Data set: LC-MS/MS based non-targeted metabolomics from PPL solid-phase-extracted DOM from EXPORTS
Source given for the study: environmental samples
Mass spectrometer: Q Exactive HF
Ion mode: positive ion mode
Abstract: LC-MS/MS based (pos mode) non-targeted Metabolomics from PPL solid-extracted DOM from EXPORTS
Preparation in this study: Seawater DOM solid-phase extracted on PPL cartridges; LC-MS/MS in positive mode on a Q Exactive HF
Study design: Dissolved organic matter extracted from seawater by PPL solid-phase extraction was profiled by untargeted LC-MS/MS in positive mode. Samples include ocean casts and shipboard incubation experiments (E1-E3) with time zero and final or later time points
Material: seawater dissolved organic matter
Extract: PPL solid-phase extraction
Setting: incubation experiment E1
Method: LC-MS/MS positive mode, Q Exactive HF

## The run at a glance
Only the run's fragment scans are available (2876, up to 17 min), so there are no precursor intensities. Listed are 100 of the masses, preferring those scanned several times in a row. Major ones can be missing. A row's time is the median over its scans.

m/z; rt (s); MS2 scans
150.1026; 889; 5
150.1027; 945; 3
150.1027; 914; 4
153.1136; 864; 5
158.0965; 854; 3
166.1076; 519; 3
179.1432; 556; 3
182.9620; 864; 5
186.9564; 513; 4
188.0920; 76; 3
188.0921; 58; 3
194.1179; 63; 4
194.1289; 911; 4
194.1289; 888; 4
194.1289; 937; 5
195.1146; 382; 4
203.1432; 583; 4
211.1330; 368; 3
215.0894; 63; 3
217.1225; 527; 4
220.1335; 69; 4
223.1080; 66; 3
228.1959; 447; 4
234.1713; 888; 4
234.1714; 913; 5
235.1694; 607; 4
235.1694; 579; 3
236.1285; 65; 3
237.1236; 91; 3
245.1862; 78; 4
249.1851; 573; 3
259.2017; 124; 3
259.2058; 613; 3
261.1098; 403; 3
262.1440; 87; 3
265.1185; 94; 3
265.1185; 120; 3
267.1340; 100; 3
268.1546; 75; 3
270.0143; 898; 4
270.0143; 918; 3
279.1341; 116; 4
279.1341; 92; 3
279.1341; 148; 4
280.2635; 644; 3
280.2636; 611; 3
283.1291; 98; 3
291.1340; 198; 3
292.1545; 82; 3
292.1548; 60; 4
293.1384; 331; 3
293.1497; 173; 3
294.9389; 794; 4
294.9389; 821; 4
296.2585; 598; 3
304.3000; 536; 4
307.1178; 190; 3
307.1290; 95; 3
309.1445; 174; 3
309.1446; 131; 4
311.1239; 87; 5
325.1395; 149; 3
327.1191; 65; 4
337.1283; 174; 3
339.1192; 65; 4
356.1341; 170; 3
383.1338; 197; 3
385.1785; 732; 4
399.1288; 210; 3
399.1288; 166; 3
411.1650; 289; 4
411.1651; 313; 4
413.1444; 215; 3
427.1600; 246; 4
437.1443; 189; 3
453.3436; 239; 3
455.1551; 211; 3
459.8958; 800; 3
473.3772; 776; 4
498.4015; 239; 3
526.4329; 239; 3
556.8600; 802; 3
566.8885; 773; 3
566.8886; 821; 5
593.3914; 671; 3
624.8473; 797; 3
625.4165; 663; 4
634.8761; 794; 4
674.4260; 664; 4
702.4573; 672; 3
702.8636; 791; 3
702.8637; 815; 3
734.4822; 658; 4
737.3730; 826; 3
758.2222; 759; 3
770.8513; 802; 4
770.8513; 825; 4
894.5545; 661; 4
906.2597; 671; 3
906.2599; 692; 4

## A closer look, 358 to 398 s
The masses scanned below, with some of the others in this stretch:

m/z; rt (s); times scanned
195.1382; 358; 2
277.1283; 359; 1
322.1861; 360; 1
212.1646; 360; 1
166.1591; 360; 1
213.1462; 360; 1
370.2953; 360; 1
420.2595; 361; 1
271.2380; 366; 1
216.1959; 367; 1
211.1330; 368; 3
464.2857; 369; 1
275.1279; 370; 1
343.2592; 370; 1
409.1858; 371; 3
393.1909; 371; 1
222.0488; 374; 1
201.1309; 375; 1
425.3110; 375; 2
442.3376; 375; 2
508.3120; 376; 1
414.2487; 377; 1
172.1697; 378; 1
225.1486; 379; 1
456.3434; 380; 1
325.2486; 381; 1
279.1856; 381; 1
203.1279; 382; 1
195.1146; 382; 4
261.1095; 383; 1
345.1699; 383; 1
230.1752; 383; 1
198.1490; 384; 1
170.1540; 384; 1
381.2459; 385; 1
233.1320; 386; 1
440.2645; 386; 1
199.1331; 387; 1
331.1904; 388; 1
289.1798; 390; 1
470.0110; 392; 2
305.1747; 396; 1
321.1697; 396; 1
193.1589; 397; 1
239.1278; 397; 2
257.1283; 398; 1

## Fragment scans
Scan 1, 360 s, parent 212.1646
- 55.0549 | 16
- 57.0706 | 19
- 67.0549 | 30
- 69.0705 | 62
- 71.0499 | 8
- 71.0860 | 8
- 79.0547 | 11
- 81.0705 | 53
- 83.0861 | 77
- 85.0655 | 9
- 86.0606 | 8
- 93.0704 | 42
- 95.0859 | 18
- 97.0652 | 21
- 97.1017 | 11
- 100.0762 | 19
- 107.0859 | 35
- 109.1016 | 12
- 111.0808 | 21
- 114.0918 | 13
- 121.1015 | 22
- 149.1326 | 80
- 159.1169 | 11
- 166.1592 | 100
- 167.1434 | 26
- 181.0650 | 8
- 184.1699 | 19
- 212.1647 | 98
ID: Level 3: related to the [M+H-H2O]+ ion of Dodecanedioic acid, O=C(O)CCCCCCCCCCC(=O)O, with +HN -O (-0.9840 Da). That gives C12H22NO2+. Probably O replaced by NH (such as acid to amide); the site is not known. The link is tentative.
Peaks: 55.0549 C4H7+ | 57.0706 C4H9+ | 67.0549 C5H7+ | 69.0705 C5H9+ | 71.0499 C4H7O+ | 71.0860 C5H11+ | 79.0547 C6H7+ | 81.0705 C6H9+ | 83.0861 C6H11+ | 85.0655 C5H9O+ | 93.0704 C7H9+ | 95.0859 C7H11+ | 97.0652 C6H9O+ | 97.1017 C7H13+ | 107.0859 C8H11+ | 109.1016 C8H13+ | 111.0808 C7H11O+ | 114.0918 C6H12NO+ (loss of C6H10O) | 121.1015 C9H13+ (loss of C3H9NO2) | 149.1326 C11H17+ (loss of CH5NO2) | 159.1169 C12H15+ (loss of 2 H2O + NH3) | 166.1592 C11H20N+ (loss of CH2O2) | 167.1434 C11H19O+ (loss of CH3NO) | 212.1647 C12H22NO2+ precursor

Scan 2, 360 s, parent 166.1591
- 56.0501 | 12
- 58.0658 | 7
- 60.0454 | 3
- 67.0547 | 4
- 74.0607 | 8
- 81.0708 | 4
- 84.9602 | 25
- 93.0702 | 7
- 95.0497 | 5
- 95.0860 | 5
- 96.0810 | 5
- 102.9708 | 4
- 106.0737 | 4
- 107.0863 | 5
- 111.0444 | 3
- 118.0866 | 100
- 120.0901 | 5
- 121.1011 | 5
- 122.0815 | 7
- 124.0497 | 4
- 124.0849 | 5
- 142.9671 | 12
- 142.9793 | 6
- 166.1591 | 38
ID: Tentative composition C11H20N+. May be an in-source fragment.

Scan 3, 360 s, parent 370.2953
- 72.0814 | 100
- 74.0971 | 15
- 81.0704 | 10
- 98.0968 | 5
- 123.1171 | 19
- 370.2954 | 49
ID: [M+H]+, C21H39NO4, COC(=O)CCCCCCCCC(=O)OC1CC(C)(C)N(C)C(C)(C)C1, Methyl 1,2,2,6,6-pentamethyl-4-piperidinyl sebacate [level 2] Regioisomers cannot be ruled out by MS2.
Peaks: 72.0814 C4H10N+ | 81.0704 C6H9+ | 98.0968 C6H12N+ | 123.1171 C9H15+ | 370.2954 C21H40NO4+ precursor

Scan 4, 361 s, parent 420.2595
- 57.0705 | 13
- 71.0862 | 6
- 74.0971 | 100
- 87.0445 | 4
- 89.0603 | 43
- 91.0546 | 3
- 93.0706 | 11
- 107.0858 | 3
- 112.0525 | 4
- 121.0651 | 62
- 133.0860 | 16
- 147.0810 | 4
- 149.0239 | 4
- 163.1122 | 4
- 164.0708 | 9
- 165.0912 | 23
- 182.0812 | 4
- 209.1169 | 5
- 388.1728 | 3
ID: Ion formula C20H38NO8+; adduct and structure open. Class: Phenol ethers.
Peaks: 57.0705 C4H9+ | 71.0862 C5H11+ | 89.0603 C4H9O2+ | 93.0706 C7H9+ | 121.0651 C8H9O+ | 133.0860 C6H13O3+ | 147.0810 C10H11O+ | 164.0708 C9H10NO2+ | 165.0912 C10H13O2+

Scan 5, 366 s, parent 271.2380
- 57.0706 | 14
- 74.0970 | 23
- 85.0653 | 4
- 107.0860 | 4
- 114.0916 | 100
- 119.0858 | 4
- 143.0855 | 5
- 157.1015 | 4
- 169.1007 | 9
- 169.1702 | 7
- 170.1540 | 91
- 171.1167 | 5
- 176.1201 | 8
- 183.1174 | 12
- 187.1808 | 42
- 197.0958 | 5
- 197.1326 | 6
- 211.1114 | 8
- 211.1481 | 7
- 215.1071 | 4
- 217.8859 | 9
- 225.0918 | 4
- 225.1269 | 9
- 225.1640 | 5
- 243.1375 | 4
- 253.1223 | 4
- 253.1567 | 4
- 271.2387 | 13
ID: Ion C15H31N2O2+, likely [M+H]+ of C15H30N2O2; structure open. Class: Fatty Acyls.
Peaks: 57.0706 C4H9+ | 74.0970 C4H12N+ | 107.0860 C8H11+ | 114.0916 C6H12NO+ | 119.0858 C9H11+ | 143.0855 C11H11+ | 169.1702 C10H21N2+ | 170.1540 C10H20NO+ | 187.1808 C10H23N2O+ (loss of C5H8O) | 271.2387 C15H31N2O2+ precursor
Ranked candidates for C15H30N2O2 [M+H]+: CC(C)CNC(=O)CCCCCNC(=O)CC(C)C (in silico) 0.08 | CCCCNC(=O)CCCCCNC(=O)CCCC (in silico) 0.04 | other 0.88

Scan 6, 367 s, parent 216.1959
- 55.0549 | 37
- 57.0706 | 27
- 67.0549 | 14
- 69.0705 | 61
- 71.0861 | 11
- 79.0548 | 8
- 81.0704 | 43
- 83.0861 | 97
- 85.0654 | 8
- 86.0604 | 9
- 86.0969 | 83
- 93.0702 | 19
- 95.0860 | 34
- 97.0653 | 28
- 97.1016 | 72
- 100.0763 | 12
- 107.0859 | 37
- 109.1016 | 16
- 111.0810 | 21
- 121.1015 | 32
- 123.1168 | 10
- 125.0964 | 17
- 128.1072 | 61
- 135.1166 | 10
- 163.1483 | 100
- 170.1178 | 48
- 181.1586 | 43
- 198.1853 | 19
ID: Ion formula C12H26NO2+; adduct and structure open.
Peaks: 55.0549 C4H7+ | 57.0706 C4H9+ | 67.0549 C5H7+ | 69.0705 C5H9+ | 71.0861 C5H11+ | 79.0548 C6H7+ | 81.0704 C6H9+ | 83.0861 C6H11+ | 85.0654 C5H9O+ | 93.0702 C7H9+ | 95.0860 C7H11+ | 97.0653 C6H9O+ | 97.1016 C7H13+ | 107.0859 C8H11+ | 109.1016 C8H13+ | 111.0810 C7H11O+ | 121.1015 C9H13+ | 123.1168 C9H15+ | 135.1166 C10H15+ | 163.1483 C12H19+ (loss of 2 H2O + NH3) | 181.1586 C12H21O+ (loss of H2O + NH3) | 198.1853 C12H24NO+ (loss of H2O)

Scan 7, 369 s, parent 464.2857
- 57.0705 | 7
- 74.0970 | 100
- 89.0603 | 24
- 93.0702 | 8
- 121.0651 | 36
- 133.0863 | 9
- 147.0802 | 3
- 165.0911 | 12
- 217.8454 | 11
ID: Ion formula C22H42NO9+; adduct and structure open. Class: Phenol ethers.
Peaks: 57.0705 C4H9+ | 89.0603 C4H9O2+ | 93.0702 C7H9+ | 121.0651 C8H9O+ | 133.0863 C6H13O3+ | 165.0911 C10H13O2+

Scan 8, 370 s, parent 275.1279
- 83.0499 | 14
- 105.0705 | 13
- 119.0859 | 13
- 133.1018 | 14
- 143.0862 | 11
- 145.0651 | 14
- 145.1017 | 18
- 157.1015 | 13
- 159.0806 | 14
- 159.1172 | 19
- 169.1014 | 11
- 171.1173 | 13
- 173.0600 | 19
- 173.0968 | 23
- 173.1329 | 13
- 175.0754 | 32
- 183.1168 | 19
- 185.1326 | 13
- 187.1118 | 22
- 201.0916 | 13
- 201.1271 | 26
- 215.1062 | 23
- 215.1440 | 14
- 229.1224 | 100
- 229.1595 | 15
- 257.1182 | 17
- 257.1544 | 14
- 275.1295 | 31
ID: Ion formula C16H19O4+; adduct and structure open.
Peaks: 83.0499 C5H7O+ | 105.0705 C8H9+ | 119.0859 C9H11+ | 133.1018 C10H13+ | 143.0862 C11H11+ | 145.0651 C10H9O+ | 145.1017 C11H13+ | 157.1015 C12H13+ | 159.0806 C11H11O+ | 159.1172 C12H15+ | 169.1014 C13H13+ | 171.1173 C13H15+ | 173.0600 C11H9O2+ | 173.0968 C12H13O+ | 173.1329 C13H17+ | 175.0754 C11H11O2+ | 183.1168 C14H15+ (loss of C2H4O4) | 185.1326 C14H17+ (loss of C2H2O4) | 187.1118 C13H15O+ (loss of C3H4O3) | 201.0916 C13H13O2+ (loss of C3H6O2) | 229.1224 C15H17O2+ (loss of CH2O2) | 257.1182 C16H17O3+ (loss of H2O) | 275.1295 C16H19O4+ precursor

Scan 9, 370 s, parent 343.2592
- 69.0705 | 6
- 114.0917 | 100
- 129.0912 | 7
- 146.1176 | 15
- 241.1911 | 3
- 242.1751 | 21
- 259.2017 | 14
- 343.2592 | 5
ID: Ion C18H35N2O4+, likely [M+H]+ of C18H34N2O4; structure open. Class: Fatty Acyls.
Peaks: 69.0705 C5H9+ | 114.0917 C6H12NO+ | 129.0912 C7H13O2+ | 146.1176 C7H16NO2+ | 242.1751 C13H24NO3+ | 259.2017 C13H27N2O3+ (loss of C5H8O) | 343.2592 C18H35N2O4+ precursor

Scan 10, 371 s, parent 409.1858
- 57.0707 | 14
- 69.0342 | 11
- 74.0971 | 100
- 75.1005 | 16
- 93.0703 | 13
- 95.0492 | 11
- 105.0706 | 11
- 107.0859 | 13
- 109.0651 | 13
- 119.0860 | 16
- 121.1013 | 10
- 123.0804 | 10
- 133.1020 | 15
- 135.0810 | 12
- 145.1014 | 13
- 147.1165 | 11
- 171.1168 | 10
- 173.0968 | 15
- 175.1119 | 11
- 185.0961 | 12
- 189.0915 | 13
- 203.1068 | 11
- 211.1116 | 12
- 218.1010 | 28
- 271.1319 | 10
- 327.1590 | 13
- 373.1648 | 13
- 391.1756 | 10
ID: Tentative composition C21H29O8+.
Peaks: 57.0707 C4H9+ | 69.0342 C4H5O+ | 93.0703 C7H9+ | 95.0492 C6H7O+ | 105.0706 C8H9+ | 107.0859 C8H11+ | 109.0651 C7H9O+ | 119.0860 C9H11+ | 121.1013 C9H13+ | 123.0804 C8H11O+ | 133.1020 C10H13+ | 135.0810 C9H11O+ | 145.1014 C11H13+ | 147.1165 C11H15+ | 171.1168 C13H15+ | 173.0968 C12H13O+ | 175.1119 C12H15O+ | 185.0961 C13H13O+ | 189.0915 C12H13O2+ | 203.1068 C13H15O2+ | 211.1116 C15H15O+ | 391.1756 C21H27O7+ (loss of H2O)

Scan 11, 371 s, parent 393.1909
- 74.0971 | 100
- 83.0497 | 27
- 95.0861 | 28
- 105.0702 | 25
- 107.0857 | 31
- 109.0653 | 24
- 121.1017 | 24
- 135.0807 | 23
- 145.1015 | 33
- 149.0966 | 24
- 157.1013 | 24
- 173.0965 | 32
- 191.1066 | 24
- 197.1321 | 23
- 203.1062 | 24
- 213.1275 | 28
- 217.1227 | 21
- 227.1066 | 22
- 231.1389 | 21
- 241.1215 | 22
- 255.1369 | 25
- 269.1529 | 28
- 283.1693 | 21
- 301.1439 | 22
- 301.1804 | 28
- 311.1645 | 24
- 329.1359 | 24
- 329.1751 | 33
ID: Tentative composition C21H29O7+.
Peaks: 83.0497 C5H7O+ | 95.0861 C7H11+ | 105.0702 C8H9+ | 107.0857 C8H11+ | 109.0653 C7H9O+ | 121.1017 C9H13+ | 135.0807 C9H11O+ | 145.1015 C11H13+ | 149.0966 C10H13O+ | 157.1013 C12H13+ | 173.0965 C12H13O+ | 191.1066 C12H15O2+ | 213.1275 C15H17O+ | 217.1227 C14H17O2+ | 227.1066 C15H15O2+ | 231.1389 C15H19O2+ | 301.1439 C18H21O4+ (loss of C3H8O3) | 301.1804 C19H25O3+ (loss of C2H4O4) | 311.1645 C20H23O3+ | 329.1751 C20H25O4+ (loss of CH2O2 + H2O)

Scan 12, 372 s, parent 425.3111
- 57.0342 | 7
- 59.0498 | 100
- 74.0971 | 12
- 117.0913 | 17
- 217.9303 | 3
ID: [M+H]+ of PPG (7) (C21H44O8); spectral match. CC(O)COC(C)COC(C)COC(C)COC(C)COC(C)COC(C)CO Stereochemistry is not determined. Belongs to Organic oxygen compounds / Organooxygen compounds.
Peaks: 57.0342 C3H5O+ | 59.0498 C3H7O+ | 117.0913 C6H13O2+

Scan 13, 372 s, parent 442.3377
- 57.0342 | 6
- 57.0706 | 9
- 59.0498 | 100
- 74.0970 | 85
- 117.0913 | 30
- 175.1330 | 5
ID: Comes out with scan 12, and the two masses fit one molecule, C21H44O8, as [M+H]+ there and [M+NH4]+ here. The ion is then C21H48NO8+.
Peaks: 57.0342 C3H5O+ | 57.0706 C4H9+ | 59.0498 C3H7O+ | 117.0913 C6H13O2+ | 175.1330 C9H19O3+

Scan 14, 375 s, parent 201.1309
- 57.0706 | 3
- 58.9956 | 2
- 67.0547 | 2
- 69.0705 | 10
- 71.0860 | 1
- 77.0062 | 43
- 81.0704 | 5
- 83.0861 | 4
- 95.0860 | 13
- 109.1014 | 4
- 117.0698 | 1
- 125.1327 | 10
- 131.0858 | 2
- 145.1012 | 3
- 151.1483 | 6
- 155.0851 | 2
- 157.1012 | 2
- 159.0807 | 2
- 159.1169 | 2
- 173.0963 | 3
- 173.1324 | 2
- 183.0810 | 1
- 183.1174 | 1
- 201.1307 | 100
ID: Ion formula C11H21OS+; adduct and structure open.
Peaks: 57.0706 C4H9+ | 58.9956 C2H3S+ | 69.0705 C5H9+ | 77.0062 C2H5OS+ | 81.0704 C6H9+ | 83.0861 C6H11+ | 95.0860 C7H11+ | 109.1014 C8H13+ (loss of C3H8OS) | 125.1327 C9H17+ (loss of C2H4OS) | 151.1483 C11H19+ (loss of H2OS) | 201.1307 C11H21OS+ precursor

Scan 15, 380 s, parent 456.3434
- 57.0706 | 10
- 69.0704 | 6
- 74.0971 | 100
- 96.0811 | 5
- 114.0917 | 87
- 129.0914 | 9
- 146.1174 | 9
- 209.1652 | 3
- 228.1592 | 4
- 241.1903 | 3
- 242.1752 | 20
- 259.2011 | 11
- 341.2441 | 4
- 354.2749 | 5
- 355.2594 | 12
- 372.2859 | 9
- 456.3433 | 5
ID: Ion C24H46N3O5+, likely [M+H]+ of C24H45N3O5; structure open. Class: Fatty Acyls.
Peaks: 57.0706 C4H9+ | 69.0704 C5H9+ | 74.0971 C4H12N+ | 96.0811 C6H10N+ | 114.0917 C6H12NO+ | 129.0914 C7H13O2+ | 146.1174 C7H16NO2+ | 242.1752 C13H24NO3+ | 355.2594 C19H35N2O4+ | 456.3433 C24H46N3O5+ precursor

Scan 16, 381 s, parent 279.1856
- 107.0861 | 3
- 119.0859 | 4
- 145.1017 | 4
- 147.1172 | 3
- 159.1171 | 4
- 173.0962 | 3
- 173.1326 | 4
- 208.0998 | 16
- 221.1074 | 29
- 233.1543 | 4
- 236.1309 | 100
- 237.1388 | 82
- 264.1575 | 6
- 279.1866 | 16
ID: Ion C19H23N2+, likely [M+H]+ of C19H22N2; structure open.
Peaks: 173.1326 C13H17+ | 208.0998 C14H12N2+• | 221.1074 C15H13N2+ (loss of C4H10) | 236.1309 C16H16N2+• | 237.1388 C16H17N2+ (loss of C3H6) | 279.1866 C19H23N2+ precursor
Ranked candidates for C19H22N2 [M+H]+: CCN(c1ccc(-c2cc3ccccc3[nH]2)cc1)C(C)C (in silico) 0.10 | other 0.90

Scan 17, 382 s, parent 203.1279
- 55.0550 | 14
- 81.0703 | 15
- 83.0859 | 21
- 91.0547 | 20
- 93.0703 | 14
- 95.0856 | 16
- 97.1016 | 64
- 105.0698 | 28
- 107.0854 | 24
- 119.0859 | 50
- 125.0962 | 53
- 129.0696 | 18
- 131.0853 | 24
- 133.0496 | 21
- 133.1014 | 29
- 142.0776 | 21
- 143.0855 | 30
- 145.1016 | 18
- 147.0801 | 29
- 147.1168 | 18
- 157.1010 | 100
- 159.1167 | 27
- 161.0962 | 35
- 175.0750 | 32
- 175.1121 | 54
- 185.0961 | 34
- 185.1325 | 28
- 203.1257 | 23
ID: Ion C10H19O4+, likely [M+H]+ of C10H18O4; structure open.

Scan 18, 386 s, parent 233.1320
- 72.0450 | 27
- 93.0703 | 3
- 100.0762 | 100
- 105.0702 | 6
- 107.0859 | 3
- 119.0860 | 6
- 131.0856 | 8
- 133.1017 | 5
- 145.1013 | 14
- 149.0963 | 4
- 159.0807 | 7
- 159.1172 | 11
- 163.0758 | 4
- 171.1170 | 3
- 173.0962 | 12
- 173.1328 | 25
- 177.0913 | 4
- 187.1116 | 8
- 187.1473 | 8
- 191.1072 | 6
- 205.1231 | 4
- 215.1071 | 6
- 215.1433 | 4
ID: Tentative composition C10H21N2O2S+. A better scan would help confirm this.
Peaks: 72.0450 C3H6NO+ | 100.0762 C5H10NO+ | 105.0702 C8H9+ | 119.0860 C9H11+ | 131.0856 C10H11+ | 133.1017 C10H13+ | 149.0963 C10H13O+

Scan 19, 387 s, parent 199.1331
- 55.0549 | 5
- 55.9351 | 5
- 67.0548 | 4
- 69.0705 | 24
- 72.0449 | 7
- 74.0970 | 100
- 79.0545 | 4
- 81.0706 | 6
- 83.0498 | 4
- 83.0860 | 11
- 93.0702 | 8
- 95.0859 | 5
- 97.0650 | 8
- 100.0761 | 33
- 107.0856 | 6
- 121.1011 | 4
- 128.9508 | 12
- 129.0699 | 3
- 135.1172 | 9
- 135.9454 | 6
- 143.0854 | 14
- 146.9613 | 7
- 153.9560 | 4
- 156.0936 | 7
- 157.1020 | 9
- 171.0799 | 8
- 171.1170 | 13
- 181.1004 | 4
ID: Ion formula C11H19O3+; adduct and structure open. A better scan would help confirm this. Much of the strong signal is not assigned to this ion.

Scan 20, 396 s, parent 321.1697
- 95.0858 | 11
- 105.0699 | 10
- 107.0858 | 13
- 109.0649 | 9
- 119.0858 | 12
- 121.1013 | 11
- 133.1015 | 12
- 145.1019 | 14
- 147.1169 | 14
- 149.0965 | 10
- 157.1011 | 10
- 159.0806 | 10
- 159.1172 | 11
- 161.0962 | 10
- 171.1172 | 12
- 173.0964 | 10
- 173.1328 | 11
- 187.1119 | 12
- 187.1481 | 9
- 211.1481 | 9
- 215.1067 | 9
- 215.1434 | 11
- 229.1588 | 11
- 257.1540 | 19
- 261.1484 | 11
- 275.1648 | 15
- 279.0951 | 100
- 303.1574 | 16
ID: Ion C18H25O5+, likely [M+H]+ of C18H24O5; structure open.
Peaks: 95.0858 C7H11+ | 105.0699 C8H9+ | 107.0858 C8H11+ | 109.0649 C7H9O+ | 119.0858 C9H11+ | 121.1013 C9H13+ | 133.1015 C10H13+ | 145.1019 C11H13+ | 147.1169 C11H15+ | 149.0965 C10H13O+ | 157.1011 C12H13+ | 159.0806 C11H11O+ | 159.1172 C12H15+ | 161.0962 C11H13O+ | 171.1172 C13H15+ | 173.0964 C12H13O+ | 173.1328 C13H17+ | 187.1119 C13H15O+ | 187.1481 C14H19+ | 211.1481 C16H19+ | 215.1067 C14H15O2+ | 215.1434 C15H19O+ | 229.1588 C16H21O+ (loss of C2H4O4) | 257.1540 C17H21O2+ (loss of CH2O2 + H2O) | 275.1648 C17H23O3+ (loss of CH2O2)

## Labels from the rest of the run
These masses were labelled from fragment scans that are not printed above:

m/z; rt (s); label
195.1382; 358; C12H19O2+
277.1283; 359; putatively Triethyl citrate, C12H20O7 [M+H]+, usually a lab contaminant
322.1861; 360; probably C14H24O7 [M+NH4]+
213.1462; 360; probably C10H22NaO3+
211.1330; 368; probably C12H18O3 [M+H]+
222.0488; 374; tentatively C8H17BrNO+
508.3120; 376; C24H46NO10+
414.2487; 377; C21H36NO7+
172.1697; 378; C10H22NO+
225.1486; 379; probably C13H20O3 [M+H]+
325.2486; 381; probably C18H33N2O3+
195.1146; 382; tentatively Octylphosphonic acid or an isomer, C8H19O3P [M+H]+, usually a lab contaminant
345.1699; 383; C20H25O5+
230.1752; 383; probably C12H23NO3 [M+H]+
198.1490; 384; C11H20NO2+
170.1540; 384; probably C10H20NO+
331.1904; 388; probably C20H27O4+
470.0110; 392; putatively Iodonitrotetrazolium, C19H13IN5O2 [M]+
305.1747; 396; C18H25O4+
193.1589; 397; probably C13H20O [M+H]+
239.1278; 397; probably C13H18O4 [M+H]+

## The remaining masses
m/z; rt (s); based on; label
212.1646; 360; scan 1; C12H22NO2+
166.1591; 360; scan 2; tentatively C11H20N+
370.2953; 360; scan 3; putatively Methyl 1,2,2,6,6-pentamethyl-4-piperidinyl sebacate, C21H39NO4 [M+H]+, usually a lab contaminant
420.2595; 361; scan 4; C20H38NO8+
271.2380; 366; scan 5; probably C15H30N2O2 [M+H]+
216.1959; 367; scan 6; C12H26NO2+
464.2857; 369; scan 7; C22H42NO9+
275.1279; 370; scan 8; C16H19O4+
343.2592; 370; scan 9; probably C18H34N2O4 [M+H]+
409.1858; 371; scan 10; tentatively C21H29O8+
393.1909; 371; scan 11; tentatively C21H29O7+
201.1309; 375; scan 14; C11H21OS+
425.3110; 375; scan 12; putatively PPG (7), C21H44O8 [M+H]+, usually a lab contaminant
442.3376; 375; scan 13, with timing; probably [M+NH4]+ of the molecule that gives 425.3110 (putatively PPG (7)), usually a lab contaminant
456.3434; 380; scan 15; probably C24H45N3O5 [M+H]+
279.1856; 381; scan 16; probably C19H22N2 [M+H]+
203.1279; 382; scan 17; probably C10H18O4 [M+H]+
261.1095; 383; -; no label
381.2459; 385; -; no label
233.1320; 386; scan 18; tentatively C10H21N2O2S+
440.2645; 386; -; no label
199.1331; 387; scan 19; probably C11H19O3+ (the spectrum may be mixed)
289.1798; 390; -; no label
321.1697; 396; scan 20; probably C18H24O5 [M+H]+
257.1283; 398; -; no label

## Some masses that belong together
- At 375 s, 2 masses probably come from one molecule, putatively PPG (7) (C21H44O8), usually a lab contaminant: 425.3110 [M+H]+ and 442.3376 [M+NH4]+.